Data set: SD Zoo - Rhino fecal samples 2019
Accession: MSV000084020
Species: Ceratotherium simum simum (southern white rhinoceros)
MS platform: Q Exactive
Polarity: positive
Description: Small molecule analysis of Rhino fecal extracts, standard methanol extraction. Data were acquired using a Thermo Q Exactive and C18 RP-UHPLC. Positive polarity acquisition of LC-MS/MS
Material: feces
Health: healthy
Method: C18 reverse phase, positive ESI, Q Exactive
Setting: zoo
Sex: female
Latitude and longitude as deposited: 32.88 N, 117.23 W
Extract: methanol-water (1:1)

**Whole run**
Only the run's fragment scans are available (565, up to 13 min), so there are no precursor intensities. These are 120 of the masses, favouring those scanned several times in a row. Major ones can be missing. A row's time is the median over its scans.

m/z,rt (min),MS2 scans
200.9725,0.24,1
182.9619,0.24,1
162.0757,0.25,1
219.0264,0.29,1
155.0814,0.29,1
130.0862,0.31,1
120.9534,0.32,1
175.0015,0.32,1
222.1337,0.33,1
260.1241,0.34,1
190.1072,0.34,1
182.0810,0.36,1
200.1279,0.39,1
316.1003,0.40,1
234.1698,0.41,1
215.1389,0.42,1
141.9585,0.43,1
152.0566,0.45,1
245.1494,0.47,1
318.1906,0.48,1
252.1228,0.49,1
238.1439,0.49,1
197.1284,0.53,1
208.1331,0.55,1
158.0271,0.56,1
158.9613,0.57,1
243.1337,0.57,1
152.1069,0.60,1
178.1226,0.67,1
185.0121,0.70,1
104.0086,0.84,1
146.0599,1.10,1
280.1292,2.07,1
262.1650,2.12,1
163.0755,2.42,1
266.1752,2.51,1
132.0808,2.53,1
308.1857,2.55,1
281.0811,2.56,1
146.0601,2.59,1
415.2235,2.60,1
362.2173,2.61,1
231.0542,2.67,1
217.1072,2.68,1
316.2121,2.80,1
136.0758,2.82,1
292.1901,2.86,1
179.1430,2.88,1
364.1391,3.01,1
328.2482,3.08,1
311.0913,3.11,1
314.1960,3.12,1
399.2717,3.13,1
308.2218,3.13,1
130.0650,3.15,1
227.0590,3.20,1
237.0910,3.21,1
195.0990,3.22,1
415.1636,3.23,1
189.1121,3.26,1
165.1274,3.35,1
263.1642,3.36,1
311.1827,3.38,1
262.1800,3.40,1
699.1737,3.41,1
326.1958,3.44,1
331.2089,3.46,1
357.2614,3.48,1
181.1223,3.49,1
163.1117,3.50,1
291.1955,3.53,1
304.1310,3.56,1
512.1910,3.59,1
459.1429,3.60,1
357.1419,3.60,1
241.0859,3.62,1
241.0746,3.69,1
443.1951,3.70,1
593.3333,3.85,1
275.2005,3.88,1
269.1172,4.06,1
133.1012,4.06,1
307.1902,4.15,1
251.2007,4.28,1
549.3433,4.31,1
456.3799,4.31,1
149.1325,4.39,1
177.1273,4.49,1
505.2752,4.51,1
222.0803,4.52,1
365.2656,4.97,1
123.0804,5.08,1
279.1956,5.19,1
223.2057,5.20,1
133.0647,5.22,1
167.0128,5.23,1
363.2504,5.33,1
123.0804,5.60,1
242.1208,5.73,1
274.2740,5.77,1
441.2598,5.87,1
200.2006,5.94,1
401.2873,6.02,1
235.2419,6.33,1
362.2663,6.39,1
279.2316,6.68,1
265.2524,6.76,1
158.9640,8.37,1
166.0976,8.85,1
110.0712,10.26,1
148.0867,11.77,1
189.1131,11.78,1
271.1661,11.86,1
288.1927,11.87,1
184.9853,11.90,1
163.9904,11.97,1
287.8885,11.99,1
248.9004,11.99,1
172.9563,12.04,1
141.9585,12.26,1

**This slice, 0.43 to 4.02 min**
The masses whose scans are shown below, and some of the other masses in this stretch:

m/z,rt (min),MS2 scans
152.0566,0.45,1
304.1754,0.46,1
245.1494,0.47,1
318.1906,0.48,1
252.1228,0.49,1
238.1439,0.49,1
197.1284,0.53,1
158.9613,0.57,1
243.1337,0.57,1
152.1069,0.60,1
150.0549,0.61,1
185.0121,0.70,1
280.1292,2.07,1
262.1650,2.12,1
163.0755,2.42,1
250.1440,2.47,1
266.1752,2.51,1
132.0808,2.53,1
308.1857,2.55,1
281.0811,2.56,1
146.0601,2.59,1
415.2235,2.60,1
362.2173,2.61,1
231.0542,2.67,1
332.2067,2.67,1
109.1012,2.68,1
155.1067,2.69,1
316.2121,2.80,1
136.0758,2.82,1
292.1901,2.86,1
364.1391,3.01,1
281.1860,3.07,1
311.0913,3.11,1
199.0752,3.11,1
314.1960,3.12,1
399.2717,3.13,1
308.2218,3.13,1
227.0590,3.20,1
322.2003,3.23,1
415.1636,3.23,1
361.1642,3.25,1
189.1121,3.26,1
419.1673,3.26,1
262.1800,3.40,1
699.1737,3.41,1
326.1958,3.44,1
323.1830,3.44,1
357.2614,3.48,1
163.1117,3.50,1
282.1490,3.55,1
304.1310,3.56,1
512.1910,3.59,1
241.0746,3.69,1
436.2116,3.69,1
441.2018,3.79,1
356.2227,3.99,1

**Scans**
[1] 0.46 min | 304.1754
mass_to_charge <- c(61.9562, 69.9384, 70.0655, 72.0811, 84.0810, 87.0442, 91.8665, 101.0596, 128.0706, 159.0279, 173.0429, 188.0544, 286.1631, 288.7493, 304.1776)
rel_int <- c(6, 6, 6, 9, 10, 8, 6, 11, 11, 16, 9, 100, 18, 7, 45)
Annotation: The ion is C14H26NO6+. This scan alone may not settle the call.

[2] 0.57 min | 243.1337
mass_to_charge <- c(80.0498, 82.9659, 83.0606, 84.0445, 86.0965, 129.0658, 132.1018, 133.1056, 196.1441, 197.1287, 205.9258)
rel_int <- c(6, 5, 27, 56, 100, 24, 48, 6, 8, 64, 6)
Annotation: C11H19N2O4+; most likely C11H18N2O4 as [M+H]+. No structure assigned. Estimated probability 0.81. Likely class: Carboxylic acids and derivatives.
Possible structures for C11H18N2O4 [M+H]+ (probability):
  3-(5-butan-2-yl-3,6-dioxopiperazin-2-yl)propanoic acid, CCC(C)C1NC(=O)C(CCC(=O)O)NC1=O: 0.07
  PyroglutamylIsoleucine, CCC(C)C(NC(=O)C1CCC(=O)N1)C(=O)O: 0.06
  Pyroglutamylleucine, CC(C)CC(NC(=O)C1CCC(=O)N1)C(=O)O: 0.05
  other: 0.82
Peaks:
  197.1287 C10H17N2O2+ loss of CH2O2
  132.1018 C6H14NO2+ loss of C5H5NO2
  129.0658 C5H9N2O2+ loss of C6H10O2
  86.0965 C5H12N+ loss of C6H7NO4
  84.0445 C4H6NO+ loss of C7H13NO3
  83.0606 C4H7N2+ loss of C7H12O4
  80.0498 C5H6N+ loss of C6H13NO4

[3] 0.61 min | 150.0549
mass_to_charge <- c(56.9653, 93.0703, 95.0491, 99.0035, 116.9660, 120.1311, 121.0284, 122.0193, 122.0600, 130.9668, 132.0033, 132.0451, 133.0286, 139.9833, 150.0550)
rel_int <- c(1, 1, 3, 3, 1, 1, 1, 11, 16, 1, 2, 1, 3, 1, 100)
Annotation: The ion is C8H8NO2+. Estimated probability 0.93.
Peaks:
  150.0550 C8H8NO2+ precursor
  133.0286 C8H5O2+ loss of NH3
  132.0451 C8H6NO+ loss of H2O
  122.0600 C7H8NO+ loss of CO
  121.0284 C7H5O2+ loss of CH3N
  95.0491 C6H7O+ loss of C2HNO

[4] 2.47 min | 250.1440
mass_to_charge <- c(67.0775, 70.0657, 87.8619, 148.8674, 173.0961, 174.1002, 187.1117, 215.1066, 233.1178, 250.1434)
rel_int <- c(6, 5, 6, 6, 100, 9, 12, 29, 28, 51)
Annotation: The ion is C14H20NO3+. Estimated probability 1.00.
Peaks:
  250.1434 C14H20NO3+ precursor
  233.1178 C14H17O3+ loss of NH3
  215.1066 C14H15O2+ loss of H2O + NH3
  187.1117 C13H15O+ loss of CH5NO2
  173.0961 C12H13O+ loss of C2H7NO2

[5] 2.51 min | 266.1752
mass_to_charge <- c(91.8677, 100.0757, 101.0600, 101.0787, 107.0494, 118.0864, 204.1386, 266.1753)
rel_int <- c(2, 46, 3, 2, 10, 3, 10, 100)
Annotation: The ion is C15H24NO3+. Estimated probability 1.00.
Peaks:
  266.1753 C15H24NO3+ precursor
  204.1386 C13H18NO+ loss of C2H6O2
  118.0864 C5H12NO2+ loss of C10H12O
  107.0494 C7H7O+ loss of C8H17NO2
  101.0600 C5H9O2+ loss of C10H15NO
  100.0757 C5H10NO+ loss of C10H14O2

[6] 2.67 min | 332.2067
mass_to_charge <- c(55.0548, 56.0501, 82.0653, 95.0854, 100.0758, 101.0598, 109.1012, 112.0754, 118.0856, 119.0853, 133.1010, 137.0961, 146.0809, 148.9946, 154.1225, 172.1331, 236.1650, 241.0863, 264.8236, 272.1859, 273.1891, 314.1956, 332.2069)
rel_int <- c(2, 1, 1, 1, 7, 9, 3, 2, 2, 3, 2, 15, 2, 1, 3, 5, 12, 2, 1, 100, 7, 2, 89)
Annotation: C16H30NO6+; most likely C16H29NO6 as [M+H]+. No structure assigned. Estimated probability 0.79.
Peaks:
  332.2069 C16H30NO6+ precursor
  272.1859 C14H26NO4+ loss of C2H4O2
  236.1650 C14H22NO2+
  172.1331 C9H18NO2+ loss of C7H12O4
  137.0961 C9H13O+ loss of C7H17NO5
  101.0598 C5H9O2+
  100.0758 C5H10NO+

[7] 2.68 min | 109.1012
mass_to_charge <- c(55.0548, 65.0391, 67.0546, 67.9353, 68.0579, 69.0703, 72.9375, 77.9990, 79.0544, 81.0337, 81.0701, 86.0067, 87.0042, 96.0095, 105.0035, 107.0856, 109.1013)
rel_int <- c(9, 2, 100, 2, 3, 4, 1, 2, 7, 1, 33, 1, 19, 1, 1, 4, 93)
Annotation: The ion is C8H13+. Estimated probability 1.00.
Peaks:
  109.1013 C8H13+ precursor
  81.0701 C6H9+ loss of C2H4
  79.0544 C6H7+ loss of C2H6
  69.0703 C5H9+ loss of C3H4
  67.0546 C5H7+ loss of C3H6
  55.0548 C4H7+ loss of C4H6

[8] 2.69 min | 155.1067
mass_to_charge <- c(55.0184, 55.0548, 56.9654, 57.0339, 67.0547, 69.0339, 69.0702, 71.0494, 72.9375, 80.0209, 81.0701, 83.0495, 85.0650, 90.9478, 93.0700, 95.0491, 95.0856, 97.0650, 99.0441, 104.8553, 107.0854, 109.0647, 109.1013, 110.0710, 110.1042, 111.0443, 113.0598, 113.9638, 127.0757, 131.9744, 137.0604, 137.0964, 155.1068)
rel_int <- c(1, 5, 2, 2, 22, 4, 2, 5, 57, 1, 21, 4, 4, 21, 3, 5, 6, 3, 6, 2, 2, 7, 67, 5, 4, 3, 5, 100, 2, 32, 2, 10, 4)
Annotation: C9H15O2+; most likely C9H14O2 as [M+H]+. No structure assigned. Much of the strong signal is not assigned to this ion.

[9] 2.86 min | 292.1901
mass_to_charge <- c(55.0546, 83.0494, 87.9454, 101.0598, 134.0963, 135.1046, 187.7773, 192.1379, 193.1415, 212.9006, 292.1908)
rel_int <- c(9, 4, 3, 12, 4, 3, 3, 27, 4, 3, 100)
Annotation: The ion is C17H26NO3+. Estimated probability 0.99.
Peaks:
  292.1908 C17H26NO3+ precursor
  192.1379 C12H18NO+ loss of C5H8O2
  135.1046 C9H13N+•
  134.0963 C9H12N+ loss of C8H14O3
  101.0598 C5H9O2+ loss of C12H17NO
  83.0494 C5H7O+
  55.0546 C4H7+

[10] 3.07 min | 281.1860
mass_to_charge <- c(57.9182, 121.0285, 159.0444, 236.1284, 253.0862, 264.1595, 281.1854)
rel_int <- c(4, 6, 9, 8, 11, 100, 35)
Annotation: The ion is C15H25N2O3+. Estimated probability 0.97.
Possible structures for C15H21NO3 [M+NH4]+ (probability):
  Hydroxypethidine, CCOC(=O)C1(c2cccc(O)c2)CCN(C)CC1: 0.17
  other: 0.83
Peaks:
  281.1854 C15H25N2O3+ precursor
  264.1595 C15H22NO3+ loss of NH3
  236.1284 C13H18NO3+ loss of C2H7N
  121.0285 C7H5O2+ loss of C8H20N2O

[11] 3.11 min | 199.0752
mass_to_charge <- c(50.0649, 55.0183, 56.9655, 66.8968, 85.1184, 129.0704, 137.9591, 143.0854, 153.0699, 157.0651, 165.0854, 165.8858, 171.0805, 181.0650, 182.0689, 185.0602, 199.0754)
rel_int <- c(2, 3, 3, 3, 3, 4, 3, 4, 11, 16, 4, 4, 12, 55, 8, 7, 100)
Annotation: The ion is C13H11O2+. Estimated probability 1.00.
Peaks:
  199.0754 C13H11O2+ precursor
  185.0602 C12H9O2+ loss of CH2
  181.0650 C13H9O+ loss of H2O
  171.0805 C12H11O+ loss of CO
  157.0651 C11H9O+ loss of C2H2O
  153.0699 C12H9+ loss of CH2O2
  143.0854 C11H11+ loss of C2O2
  129.0704 C10H9+ loss of C3H2O2
  55.0183 C3H3O+ loss of C10H8O

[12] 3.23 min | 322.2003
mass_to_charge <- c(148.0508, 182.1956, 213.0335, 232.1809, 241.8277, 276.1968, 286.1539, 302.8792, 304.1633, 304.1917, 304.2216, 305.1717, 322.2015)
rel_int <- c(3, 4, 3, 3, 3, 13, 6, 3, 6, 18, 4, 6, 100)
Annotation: Ion formula probably C18H28NO4+. This scan alone may not settle the call.

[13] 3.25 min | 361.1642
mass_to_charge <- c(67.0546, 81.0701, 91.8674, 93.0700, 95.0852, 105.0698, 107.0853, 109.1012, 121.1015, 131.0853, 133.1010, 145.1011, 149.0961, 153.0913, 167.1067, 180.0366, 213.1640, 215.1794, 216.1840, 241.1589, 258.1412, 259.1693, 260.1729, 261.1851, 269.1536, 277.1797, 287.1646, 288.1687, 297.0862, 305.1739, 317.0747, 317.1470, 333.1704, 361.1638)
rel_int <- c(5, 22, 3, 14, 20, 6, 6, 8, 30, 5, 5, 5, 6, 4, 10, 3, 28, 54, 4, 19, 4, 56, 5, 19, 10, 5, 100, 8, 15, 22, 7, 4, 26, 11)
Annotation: The ion is C20H25O6+. Estimated probability 0.98.
Peaks:
  361.1638 C20H25O6+ precursor
  333.1704 C19H25O5+ loss of CO
  305.1739 C18H25O4+ loss of C2O2
  287.1646 C18H23O3+ loss of C2H2O3
  277.1797 C17H25O3+ loss of C3O3
  269.1536 C18H21O2+ loss of C2H4O4
  261.1851 C17H25O2+ loss of C3O4
  259.1693 C17H23O2+ loss of C3H2O4
  241.1589 C17H21O+ loss of C3H4O5
  215.1794 C16H23+ loss of C4H2O6
  213.1640 C16H21+ loss of C4H4O6
  167.1067 C10H15O2+ loss of C10H10O4
  153.0913 C9H13O2+
  149.0961 C10H13O+
  145.1011 C11H13+
  133.1010 C10H13+
  131.0853 C10H11+
  121.1015 C9H13+
  109.1012 C8H13+
  107.0853 C8H11+
  105.0698 C8H9+
  95.0852 C7H11+
  93.0700 C7H9+
  81.0701 C6H9+
  67.0546 C5H7+

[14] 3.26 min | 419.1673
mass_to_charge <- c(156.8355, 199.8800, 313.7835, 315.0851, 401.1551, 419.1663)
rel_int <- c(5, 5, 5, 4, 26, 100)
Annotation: Ion formula probably C20H28NaO8+. This scan alone may not settle the call.

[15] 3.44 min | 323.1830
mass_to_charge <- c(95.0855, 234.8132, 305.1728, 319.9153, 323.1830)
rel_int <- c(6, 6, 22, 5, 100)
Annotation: The ion is C16H28NaO5+. Estimated probability 0.91.
Peaks:
  323.1830 C16H28NaO5+ precursor
  305.1728 C16H26NaO4+ loss of H2O
  95.0855 C7H11+

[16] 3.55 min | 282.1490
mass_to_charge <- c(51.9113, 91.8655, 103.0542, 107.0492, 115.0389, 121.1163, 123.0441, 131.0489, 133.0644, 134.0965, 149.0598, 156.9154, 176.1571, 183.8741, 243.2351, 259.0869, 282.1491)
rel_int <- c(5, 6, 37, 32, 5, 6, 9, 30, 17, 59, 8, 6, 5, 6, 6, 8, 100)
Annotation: Best formula C18H19NO2 as [M+H]+; not identified further.
Peaks:
  282.1491 C18H20NO2+ precursor
  149.0598 C9H9O2+ loss of C9H11N
  134.0965 C9H12N+ loss of C9H8O2
  133.0644 C9H9O+ loss of C9H11NO
  131.0489 C9H7O+ loss of C9H13NO
  123.0441 C7H7O2+ loss of C11H13N
  107.0492 C7H7O+ loss of C11H13NO
  103.0542 C8H7+ loss of C10H13NO2

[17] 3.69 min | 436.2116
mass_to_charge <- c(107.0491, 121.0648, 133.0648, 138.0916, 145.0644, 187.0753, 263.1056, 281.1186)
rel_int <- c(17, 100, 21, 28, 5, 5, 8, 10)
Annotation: Ion formula probably C26H30NO5+. Estimated probability 0.65.
Peaks:
  187.0753 C12H11O2+
  145.0644 C10H9O+
  138.0916 C8H12NO+
  133.0648 C9H9O+
  121.0648 C8H9O+
  107.0491 C7H7O+

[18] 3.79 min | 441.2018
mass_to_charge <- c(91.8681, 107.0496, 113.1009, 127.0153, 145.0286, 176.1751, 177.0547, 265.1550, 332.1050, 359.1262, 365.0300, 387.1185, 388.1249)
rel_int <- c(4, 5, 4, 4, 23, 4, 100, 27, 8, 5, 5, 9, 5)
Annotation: C24H29N2O6+; most likely C24H28N2O6 as [M+H]+. No structure assigned. Estimated probability 0.95. Likely class: Cinnamic acids and derivatives.
Peaks:
  265.1550 C14H21N2O3+ loss of C10H8O3
  177.0547 C10H9O3+
  145.0286 C9H5O2+
  107.0496 C7H7O+

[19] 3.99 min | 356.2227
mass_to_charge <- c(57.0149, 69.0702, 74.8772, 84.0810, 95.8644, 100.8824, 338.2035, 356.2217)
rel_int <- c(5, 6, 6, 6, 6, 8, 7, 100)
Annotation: Ion formula probably C22H30NO3+. This scan alone may not settle the call.

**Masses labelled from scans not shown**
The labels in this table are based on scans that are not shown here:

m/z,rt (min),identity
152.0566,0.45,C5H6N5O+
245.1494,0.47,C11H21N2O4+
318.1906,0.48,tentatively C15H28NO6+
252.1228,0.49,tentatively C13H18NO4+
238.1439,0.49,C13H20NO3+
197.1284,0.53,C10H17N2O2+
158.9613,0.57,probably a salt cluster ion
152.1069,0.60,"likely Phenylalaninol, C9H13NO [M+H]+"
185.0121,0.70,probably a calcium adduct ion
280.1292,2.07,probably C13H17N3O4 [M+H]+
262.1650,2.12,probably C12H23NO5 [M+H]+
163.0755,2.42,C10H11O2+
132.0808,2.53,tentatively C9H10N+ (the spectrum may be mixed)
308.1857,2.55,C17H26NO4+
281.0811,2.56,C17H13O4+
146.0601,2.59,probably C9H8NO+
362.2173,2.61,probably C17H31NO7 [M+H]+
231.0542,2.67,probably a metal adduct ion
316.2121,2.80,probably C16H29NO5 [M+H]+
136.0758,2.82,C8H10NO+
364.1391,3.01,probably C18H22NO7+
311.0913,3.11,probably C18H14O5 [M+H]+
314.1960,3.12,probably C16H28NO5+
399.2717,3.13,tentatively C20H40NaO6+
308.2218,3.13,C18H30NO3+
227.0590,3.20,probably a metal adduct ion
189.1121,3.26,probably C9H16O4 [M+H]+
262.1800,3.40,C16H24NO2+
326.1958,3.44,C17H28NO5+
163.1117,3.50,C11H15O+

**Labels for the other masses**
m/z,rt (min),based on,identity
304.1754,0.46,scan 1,probably C14H26NO6+
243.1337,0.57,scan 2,probably C11H18N2O4 [M+H]+
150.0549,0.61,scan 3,C8H8NO2+
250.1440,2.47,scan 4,C14H20NO3+
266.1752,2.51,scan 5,C15H24NO3+
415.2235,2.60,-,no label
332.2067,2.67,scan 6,probably C16H29NO6 [M+H]+
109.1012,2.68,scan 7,C8H13+
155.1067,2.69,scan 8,probably C9H14O2 [M+H]+ (the spectrum may be mixed)
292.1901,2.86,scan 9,C17H26NO3+
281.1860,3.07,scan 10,C15H25N2O3+
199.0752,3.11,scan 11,C13H11O2+
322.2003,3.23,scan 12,tentatively C18H28NO4+
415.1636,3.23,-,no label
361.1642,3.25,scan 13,C20H25O6+
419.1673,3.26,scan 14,tentatively C20H28NaO8+
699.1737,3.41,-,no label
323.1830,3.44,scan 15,C16H28NaO5+
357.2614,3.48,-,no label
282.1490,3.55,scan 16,probably C18H19NO2 [M+H]+
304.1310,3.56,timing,probably [M+Na]+ of the molecule that gives 282.1490 (C18H19NO2)
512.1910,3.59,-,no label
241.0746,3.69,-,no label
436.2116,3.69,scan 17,tentatively C26H30NO5+
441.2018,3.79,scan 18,probably C24H28N2O6 [M+H]+
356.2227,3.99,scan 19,tentatively C22H30NO3+

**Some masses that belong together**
- At 3.55 min, 2 masses probably come from one molecule, C18H19NO2: 282.1490 [M+H]+ and 304.1310 [M+Na]+.